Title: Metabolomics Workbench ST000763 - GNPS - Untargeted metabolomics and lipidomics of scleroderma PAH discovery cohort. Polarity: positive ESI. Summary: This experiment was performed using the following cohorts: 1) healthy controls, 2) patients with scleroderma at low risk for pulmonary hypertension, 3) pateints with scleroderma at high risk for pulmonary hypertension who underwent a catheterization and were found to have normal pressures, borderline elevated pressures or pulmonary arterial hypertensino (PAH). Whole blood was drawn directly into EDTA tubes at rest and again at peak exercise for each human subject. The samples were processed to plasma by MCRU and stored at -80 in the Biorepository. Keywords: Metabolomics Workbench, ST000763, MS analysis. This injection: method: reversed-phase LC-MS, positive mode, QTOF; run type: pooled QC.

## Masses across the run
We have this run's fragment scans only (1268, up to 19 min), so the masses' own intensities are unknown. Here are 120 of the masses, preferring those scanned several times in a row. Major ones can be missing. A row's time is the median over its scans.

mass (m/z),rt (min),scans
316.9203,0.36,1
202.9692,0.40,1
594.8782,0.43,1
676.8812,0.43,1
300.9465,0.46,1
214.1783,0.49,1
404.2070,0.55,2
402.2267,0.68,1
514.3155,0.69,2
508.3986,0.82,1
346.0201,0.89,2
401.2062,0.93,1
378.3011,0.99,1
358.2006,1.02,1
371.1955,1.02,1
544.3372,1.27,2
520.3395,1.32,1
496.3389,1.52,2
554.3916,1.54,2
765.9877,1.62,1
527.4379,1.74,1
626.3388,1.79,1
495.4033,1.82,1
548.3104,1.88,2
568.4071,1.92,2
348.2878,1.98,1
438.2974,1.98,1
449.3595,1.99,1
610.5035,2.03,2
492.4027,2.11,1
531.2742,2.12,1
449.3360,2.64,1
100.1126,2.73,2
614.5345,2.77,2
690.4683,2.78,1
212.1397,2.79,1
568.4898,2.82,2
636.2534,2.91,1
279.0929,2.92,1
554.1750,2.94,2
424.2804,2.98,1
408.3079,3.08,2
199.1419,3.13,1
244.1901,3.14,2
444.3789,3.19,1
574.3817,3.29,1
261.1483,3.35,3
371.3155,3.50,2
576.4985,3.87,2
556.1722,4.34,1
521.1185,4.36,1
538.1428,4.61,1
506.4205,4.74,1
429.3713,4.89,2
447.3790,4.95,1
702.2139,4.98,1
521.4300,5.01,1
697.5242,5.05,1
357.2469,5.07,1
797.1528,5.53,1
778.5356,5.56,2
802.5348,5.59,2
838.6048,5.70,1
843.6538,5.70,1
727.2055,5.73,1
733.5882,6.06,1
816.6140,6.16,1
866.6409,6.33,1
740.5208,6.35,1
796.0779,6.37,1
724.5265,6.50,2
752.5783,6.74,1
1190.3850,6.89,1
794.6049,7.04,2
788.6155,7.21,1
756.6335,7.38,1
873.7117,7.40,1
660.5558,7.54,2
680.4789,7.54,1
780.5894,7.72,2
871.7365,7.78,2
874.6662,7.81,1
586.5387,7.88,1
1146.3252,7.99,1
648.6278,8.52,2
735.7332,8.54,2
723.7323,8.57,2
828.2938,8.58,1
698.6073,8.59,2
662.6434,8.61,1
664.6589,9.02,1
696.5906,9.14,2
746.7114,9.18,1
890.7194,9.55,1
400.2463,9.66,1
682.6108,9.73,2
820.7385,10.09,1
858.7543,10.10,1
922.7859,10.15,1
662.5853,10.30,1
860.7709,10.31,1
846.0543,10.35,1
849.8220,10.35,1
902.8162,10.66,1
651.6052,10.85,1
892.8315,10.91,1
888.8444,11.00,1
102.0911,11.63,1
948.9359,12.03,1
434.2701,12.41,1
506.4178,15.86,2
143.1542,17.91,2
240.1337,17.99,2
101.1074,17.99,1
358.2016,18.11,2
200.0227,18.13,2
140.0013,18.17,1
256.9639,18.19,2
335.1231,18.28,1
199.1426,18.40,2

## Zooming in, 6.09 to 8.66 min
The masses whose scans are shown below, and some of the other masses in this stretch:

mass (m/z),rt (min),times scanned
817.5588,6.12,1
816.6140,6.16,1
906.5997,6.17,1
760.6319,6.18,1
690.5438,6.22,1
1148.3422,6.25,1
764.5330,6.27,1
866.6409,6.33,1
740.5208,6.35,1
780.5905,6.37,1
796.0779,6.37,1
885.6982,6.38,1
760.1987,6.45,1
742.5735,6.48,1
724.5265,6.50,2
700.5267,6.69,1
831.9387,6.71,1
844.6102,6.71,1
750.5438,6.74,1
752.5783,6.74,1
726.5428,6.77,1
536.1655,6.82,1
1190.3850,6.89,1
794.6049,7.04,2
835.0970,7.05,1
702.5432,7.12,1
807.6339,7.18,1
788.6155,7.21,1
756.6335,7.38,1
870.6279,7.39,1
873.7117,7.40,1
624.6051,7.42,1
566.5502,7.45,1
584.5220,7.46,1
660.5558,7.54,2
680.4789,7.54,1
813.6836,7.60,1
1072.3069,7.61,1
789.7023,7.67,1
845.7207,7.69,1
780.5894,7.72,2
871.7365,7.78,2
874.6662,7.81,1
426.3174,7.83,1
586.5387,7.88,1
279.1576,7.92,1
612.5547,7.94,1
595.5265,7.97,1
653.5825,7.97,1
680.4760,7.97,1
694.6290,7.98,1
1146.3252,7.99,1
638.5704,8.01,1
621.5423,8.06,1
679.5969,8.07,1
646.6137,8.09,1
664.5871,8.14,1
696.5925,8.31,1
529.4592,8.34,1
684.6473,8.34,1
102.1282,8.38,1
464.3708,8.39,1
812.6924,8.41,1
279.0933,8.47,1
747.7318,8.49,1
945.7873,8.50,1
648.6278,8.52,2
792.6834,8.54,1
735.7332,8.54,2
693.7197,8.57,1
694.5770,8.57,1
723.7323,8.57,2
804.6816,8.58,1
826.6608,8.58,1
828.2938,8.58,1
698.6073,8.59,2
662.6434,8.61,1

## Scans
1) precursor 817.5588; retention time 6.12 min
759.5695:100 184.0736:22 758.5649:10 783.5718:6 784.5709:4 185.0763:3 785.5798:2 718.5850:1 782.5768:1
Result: Ion formula probably C45H80NNaO8P+. What was isolated is the M+1 isotope of that ion.

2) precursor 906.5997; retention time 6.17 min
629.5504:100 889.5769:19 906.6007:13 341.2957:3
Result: Tentatively the lipid PI 38:3 (C47H85O13P, [M+NH4]+). (p = 0.50).
Fragment ions: 629.5504 C41H73O4+ | 889.5769 C47H86O13P+ (loss of NH3) | 906.6007 precursor

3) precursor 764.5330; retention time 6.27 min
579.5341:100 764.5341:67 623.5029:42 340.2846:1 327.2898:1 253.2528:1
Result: Ion formula probably C42H80KNO6P+. Another ion of the same compound would help confirm this.

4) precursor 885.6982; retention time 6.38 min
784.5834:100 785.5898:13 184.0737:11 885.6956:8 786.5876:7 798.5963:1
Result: Tentatively the lipid PC 42:3 (C50H94NO8P, [M+NH4]+). A better scan would help confirm this. (p = 0.68).
Fragment ions: 184.0737 C5H15NO4P+ | 784.5834 C44H83NO8P+

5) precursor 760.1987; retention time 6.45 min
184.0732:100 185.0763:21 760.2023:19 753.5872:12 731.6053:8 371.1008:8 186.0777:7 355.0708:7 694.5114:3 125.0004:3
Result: Reads as siloxane background ion. A better scan would help confirm this. (p = 0.93)

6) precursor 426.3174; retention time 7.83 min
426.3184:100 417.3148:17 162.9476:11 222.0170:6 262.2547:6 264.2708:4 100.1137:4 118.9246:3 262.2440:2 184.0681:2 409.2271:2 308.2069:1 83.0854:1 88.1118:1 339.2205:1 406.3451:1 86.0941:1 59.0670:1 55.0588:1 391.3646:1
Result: Low-mass fragments fit 88.1118 C5H14N+, 83.0854 C6H11+. No confident formula. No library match.

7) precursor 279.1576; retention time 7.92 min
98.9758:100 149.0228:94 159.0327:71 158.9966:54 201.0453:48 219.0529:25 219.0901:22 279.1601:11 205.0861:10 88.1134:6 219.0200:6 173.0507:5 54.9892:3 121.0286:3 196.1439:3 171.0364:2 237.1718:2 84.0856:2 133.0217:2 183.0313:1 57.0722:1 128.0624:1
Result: Likely calcium adduct ion: CaC10H27N2O4+. (p = 0.73)

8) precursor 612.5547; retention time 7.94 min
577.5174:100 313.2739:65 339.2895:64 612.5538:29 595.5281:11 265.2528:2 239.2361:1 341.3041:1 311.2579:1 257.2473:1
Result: [M+NH4]+ of DG 16:0_18:1, C37H70O5 (rule-based lipid annotation).
Fragment ions: 313.2739 C19H37O3+ | 339.2895 C21H39O3+ | 577.5174 C37H69O4+ (loss of H2O + NH3) | 595.5281 C37H71O5+ (loss of NH3) | 612.5538 precursor

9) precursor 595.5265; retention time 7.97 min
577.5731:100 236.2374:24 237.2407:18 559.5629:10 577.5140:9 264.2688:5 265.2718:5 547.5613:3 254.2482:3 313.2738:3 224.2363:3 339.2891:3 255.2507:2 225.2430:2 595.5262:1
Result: Comes out with scan 8, and the two masses fit one molecule, C37H70O5, as [M+NH4]+ there and [M+H]+ here. The ion is then C37H71O5+.

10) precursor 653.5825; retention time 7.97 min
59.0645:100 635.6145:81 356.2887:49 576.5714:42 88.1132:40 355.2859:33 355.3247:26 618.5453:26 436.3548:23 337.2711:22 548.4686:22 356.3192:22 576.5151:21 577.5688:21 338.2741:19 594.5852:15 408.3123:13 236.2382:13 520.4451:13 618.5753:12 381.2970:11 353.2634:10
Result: Ion formula probably C39H77N2O5+. A better scan would help confirm this. (p = 0.71).
Ranked candidates for C39H76N2O5 [M+H]+: CCCCCCCCCCCCCCCCCCC(=O)OC(CCCCCCC)CCCCCCC(=O)NC(CCCN)C(=O)O (0.24) | other (0.76)
Fragment ions: 88.1132 C5H14N+ | 236.2382 C16H30N+ | 337.2711 C16H37N2O5+ | 338.2741 C23H34N2+• | 355.2859 C21H39O4+ | 355.3247 C25H41N+• | 356.3192 C24H40N2+• | 436.3548 C27H48O4+• | 576.5151 C37H68O4+• | 576.5714 C38H74NO2+ (loss of CH3NO3) | 577.5688 C37H73N2O2+ (loss of C2H4O3) | 594.5852 C38H76NO3+ (loss of CHNO2) | 618.5453 C39H72NO4+ (loss of H2O + NH3)

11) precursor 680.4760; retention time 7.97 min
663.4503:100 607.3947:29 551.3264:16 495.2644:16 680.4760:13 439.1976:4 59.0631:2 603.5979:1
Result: Ion formula probably C42H67NO4P+. Another ion of the same compound would help confirm this.

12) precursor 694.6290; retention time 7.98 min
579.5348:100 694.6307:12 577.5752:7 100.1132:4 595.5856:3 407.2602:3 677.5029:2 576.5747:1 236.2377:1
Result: Ion formula probably C43H84NO5+. (p = 0.70).
Fragment ions: 577.5752 C42H73+ | 579.5348 C37H71O4+ | 694.6307 precursor

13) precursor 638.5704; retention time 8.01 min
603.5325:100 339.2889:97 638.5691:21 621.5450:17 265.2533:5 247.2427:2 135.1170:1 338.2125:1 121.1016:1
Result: Fragments are those of a diacylglycerol. Mass fits DG 18:1_18:1, C39H72O5, as [M+NH4]+.
Fragment ions: 265.2533 C18H33O+ | 339.2889 C21H39O3+ | 603.5325 C39H71O4+ (loss of H2O + NH3) | 621.5450 C39H73O5+ (loss of NH3) | 638.5691 precursor

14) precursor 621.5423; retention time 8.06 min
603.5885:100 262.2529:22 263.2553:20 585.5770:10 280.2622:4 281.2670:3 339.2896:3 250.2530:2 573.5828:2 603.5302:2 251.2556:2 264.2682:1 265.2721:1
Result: Elutes with scan 13, and together they fit one molecule, C39H72O5, as [M+NH4]+ there and [M+H]+ here. The ion is then C39H73O5+.

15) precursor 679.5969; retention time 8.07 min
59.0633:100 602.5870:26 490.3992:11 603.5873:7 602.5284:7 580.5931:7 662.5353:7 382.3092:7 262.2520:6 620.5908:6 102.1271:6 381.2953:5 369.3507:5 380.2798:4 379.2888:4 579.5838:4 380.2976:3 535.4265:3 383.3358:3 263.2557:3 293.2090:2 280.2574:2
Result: Ion formula probably C41H79N2O5+. Another ion of the same compound would help confirm this.

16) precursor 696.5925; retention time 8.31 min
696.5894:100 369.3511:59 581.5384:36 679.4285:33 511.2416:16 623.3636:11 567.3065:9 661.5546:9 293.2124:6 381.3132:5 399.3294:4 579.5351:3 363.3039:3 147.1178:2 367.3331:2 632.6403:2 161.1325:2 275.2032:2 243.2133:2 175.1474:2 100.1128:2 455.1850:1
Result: Ion formula probably C45H78NO4+. (p = 0.84). Likely class: Steroids and steroid derivatives.
Fragment ions: 293.2124 C18H29O3+ | 363.3039 C27H39+ | 369.3511 C27H45+ | 579.5351 C37H71O4+ | 661.5546 C45H73O3+ (loss of H2O + NH3) | 696.5894 precursor

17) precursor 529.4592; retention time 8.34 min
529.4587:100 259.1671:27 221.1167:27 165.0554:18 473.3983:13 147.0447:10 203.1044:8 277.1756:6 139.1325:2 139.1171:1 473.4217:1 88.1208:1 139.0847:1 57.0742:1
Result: The ion is C35H61O3+. A better scan would help confirm this. (p = 0.94).
Fragment ions: 147.0447 C9H7O2+ | 165.0554 C9H9O3+ | 221.1167 C13H17O3+ | 473.3983 C31H53O3+ (loss of C4H8) | 529.4587 precursor

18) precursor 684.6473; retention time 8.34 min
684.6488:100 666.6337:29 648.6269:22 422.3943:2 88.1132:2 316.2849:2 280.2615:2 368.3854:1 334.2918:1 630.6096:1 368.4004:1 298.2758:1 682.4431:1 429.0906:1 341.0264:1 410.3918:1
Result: Ion formula probably C42H86NO5+. A better scan would help confirm this.

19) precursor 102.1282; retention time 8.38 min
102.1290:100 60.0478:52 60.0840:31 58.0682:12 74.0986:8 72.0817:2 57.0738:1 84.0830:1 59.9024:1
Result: Ion formula probably C6H16N+.

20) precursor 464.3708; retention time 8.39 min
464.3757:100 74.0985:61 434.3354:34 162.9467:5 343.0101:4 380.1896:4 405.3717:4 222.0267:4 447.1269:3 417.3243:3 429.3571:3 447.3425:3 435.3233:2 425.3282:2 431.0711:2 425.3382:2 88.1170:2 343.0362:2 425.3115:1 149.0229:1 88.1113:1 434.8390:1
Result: Ion formula probably C28H50NO4+. A better scan would help confirm this.

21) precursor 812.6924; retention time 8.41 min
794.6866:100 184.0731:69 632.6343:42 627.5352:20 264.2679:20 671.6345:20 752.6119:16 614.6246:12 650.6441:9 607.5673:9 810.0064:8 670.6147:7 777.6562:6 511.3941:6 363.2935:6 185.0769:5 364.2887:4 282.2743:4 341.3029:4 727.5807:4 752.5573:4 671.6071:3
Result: Neutral losses: H2O to 794.6866, C6H12O6 to 632.6343. No confident formula. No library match.

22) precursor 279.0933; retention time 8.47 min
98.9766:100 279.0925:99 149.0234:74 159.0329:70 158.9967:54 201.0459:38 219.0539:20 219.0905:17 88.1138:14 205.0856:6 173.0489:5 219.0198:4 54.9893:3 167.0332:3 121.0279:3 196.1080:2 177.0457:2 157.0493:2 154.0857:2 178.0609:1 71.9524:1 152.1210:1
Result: The ion is C18H16OP+. Some main peaks are unassigned, so the spectrum may be mixed.

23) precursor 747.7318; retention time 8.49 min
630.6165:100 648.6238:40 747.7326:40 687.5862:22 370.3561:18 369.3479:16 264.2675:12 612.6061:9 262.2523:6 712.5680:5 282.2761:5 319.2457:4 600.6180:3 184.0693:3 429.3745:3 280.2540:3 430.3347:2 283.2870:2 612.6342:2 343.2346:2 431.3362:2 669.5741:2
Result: Candidate ion formulas, none certain: C48H95N2O3+, score 0.51. Top candidate: [M+H]+ of C48H94N2O3. Under C48H95N2O3+: fragments: 630.6165 C42H80NO2+, 369.3479 C22H45N2O2+, 264.2675 C18H34N+, 262.2523 C18H32N+. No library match.

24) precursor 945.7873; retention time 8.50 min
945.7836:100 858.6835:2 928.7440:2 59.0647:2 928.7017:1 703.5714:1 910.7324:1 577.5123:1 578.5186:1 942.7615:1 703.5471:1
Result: Ion formula probably C57H105N2O8+. Another ion of the same compound would help confirm this.

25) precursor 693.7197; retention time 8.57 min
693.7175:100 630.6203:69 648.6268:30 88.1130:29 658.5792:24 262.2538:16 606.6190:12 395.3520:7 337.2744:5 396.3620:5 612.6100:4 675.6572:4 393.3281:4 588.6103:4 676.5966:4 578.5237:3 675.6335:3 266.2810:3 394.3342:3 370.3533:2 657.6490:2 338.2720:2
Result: Reads as inorganic or metal-containing ion. A better scan would help confirm this. (p = 0.78)

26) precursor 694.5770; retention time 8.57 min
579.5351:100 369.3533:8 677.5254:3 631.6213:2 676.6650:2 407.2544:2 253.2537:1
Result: Reads as inorganic or metal-containing ion. (p = 0.80)

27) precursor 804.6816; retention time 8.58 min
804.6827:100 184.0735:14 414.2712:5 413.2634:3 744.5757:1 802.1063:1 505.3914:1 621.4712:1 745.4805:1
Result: [M+H]+ of PC O-38:0, C46H94NO7P (rule-based lipid annotation).
Fragment ions: 184.0735 C5H15NO4P+ | 804.6827 precursor

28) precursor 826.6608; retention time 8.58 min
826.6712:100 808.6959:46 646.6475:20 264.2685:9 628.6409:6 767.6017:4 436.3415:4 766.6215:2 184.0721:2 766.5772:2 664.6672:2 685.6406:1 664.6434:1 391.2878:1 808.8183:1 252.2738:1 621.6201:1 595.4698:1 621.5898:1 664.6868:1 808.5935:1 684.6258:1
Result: Comes out with scan 27, and the two masses fit one molecule, C46H94NO7P, as [M+H]+ there and [M+Na]+ here. So this ion is probably C46H94NNaO7P+.

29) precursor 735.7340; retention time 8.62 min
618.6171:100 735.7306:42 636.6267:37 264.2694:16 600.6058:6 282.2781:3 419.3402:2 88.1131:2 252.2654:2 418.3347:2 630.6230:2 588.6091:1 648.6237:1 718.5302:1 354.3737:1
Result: Tentatively the lipid Cer 47:2;O2 (C47H91NO3, [M+NH4]+). (p = 0.69).
Fragment ions: 264.2694 C18H34N+ | 618.6171 C41H80NO2+ | 636.6267 C41H82NO3+ (loss of C6H13N) | 735.7306 precursor

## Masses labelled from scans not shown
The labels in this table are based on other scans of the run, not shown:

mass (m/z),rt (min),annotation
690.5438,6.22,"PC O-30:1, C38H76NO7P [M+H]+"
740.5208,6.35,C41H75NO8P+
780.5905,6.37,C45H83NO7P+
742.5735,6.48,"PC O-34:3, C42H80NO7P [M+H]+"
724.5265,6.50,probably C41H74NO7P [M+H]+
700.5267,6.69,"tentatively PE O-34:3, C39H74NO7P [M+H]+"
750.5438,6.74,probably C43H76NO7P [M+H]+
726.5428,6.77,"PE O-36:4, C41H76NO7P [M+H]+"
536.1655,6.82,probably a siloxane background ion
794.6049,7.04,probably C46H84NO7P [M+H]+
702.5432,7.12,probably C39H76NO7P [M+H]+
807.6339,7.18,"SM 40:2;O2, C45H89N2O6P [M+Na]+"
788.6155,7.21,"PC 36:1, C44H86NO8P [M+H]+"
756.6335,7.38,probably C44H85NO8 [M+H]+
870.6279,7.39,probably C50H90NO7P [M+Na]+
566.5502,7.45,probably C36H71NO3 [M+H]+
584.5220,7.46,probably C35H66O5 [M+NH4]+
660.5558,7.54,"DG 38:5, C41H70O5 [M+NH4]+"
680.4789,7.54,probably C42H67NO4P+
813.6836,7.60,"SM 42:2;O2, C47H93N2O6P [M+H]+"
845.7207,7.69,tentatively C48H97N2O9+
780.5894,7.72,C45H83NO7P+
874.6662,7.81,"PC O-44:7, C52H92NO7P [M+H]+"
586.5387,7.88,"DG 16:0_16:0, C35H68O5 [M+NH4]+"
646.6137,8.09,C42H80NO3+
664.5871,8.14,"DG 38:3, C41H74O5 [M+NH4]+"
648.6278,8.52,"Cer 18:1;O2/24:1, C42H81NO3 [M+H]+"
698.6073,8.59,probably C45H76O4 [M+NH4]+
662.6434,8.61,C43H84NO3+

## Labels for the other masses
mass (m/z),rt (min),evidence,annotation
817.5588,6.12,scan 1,perhaps an isotope peak of C45H80NNaO8P+
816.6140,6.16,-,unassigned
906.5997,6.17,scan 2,"tentatively PI 38:3, C47H85O13P [M+NH4]+"
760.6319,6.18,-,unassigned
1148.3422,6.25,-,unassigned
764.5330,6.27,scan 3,tentatively C42H80KNO6P+
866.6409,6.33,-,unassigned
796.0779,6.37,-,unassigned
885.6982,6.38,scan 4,"tentatively PC 42:3, C50H94NO8P [M+NH4]+"
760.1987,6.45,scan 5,probably a siloxane background ion
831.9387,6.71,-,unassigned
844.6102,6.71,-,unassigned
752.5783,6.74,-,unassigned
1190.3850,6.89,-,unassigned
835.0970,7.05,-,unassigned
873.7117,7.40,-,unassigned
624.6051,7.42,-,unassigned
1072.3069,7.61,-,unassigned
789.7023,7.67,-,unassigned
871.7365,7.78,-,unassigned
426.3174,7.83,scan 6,unassigned
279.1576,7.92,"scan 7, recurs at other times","probably a calcium adduct ion (perhaps background, or a peak's tail)"
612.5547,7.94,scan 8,"DG 16:0_18:1, C37H70O5 [M+NH4]+"
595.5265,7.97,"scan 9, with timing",probably [M+H]+ of the molecule that gives 612.5547 (DG 16:0_18:1)
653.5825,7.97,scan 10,tentatively C39H77N2O5+
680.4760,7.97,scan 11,tentatively C42H67NO4P+
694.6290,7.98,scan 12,tentatively C43H84NO5+
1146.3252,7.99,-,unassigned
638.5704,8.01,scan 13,"DG 18:1_18:1, C39H72O5 [M+NH4]+"
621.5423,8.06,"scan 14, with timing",probably [M+H]+ of the molecule that gives 638.5704 (DG 18:1_18:1)
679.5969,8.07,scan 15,tentatively C41H79N2O5+
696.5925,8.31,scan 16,tentatively C45H78NO4+
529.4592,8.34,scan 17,probably C35H61O3+
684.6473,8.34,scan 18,tentatively C42H86NO5+
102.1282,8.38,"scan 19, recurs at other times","tentatively C6H16N+ (perhaps background, or a peak's tail)"
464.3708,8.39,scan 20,tentatively C28H50NO4+
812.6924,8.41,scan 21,unassigned
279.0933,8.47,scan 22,probably C18H16OP+ (the spectrum may be mixed)
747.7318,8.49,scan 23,unassigned
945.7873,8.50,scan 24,tentatively C57H105N2O8+
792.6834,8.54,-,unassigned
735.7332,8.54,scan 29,"tentatively Cer 47:2;O2, C47H91NO3 [M+NH4]+"
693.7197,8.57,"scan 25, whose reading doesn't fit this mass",unassigned
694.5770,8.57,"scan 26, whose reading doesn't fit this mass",unassigned
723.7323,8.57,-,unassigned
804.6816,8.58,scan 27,"PC O-38:0, C46H94NO7P [M+H]+"
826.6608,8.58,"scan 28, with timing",probably [M+Na]+ of the molecule that gives 804.6816 (PC O-38:0)
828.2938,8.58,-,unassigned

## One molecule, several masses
- At 7.94 min, 2 masses probably come from one molecule, DG 16:0_18:1 (C37H70O5): 612.5547 [M+NH4]+ and 595.5265 [M+H]+.
- At 8.01 min, 2 masses probably come from one molecule, DG 18:1_18:1 (C39H72O5): 638.5704 [M+NH4]+ and 621.5423 [M+H]+.
- At 8.58 min, 2 masses probably come from one molecule, PC O-38:0 (C46H94NO7P): 804.6816 [M+H]+ and 826.6608 [M+Na]+.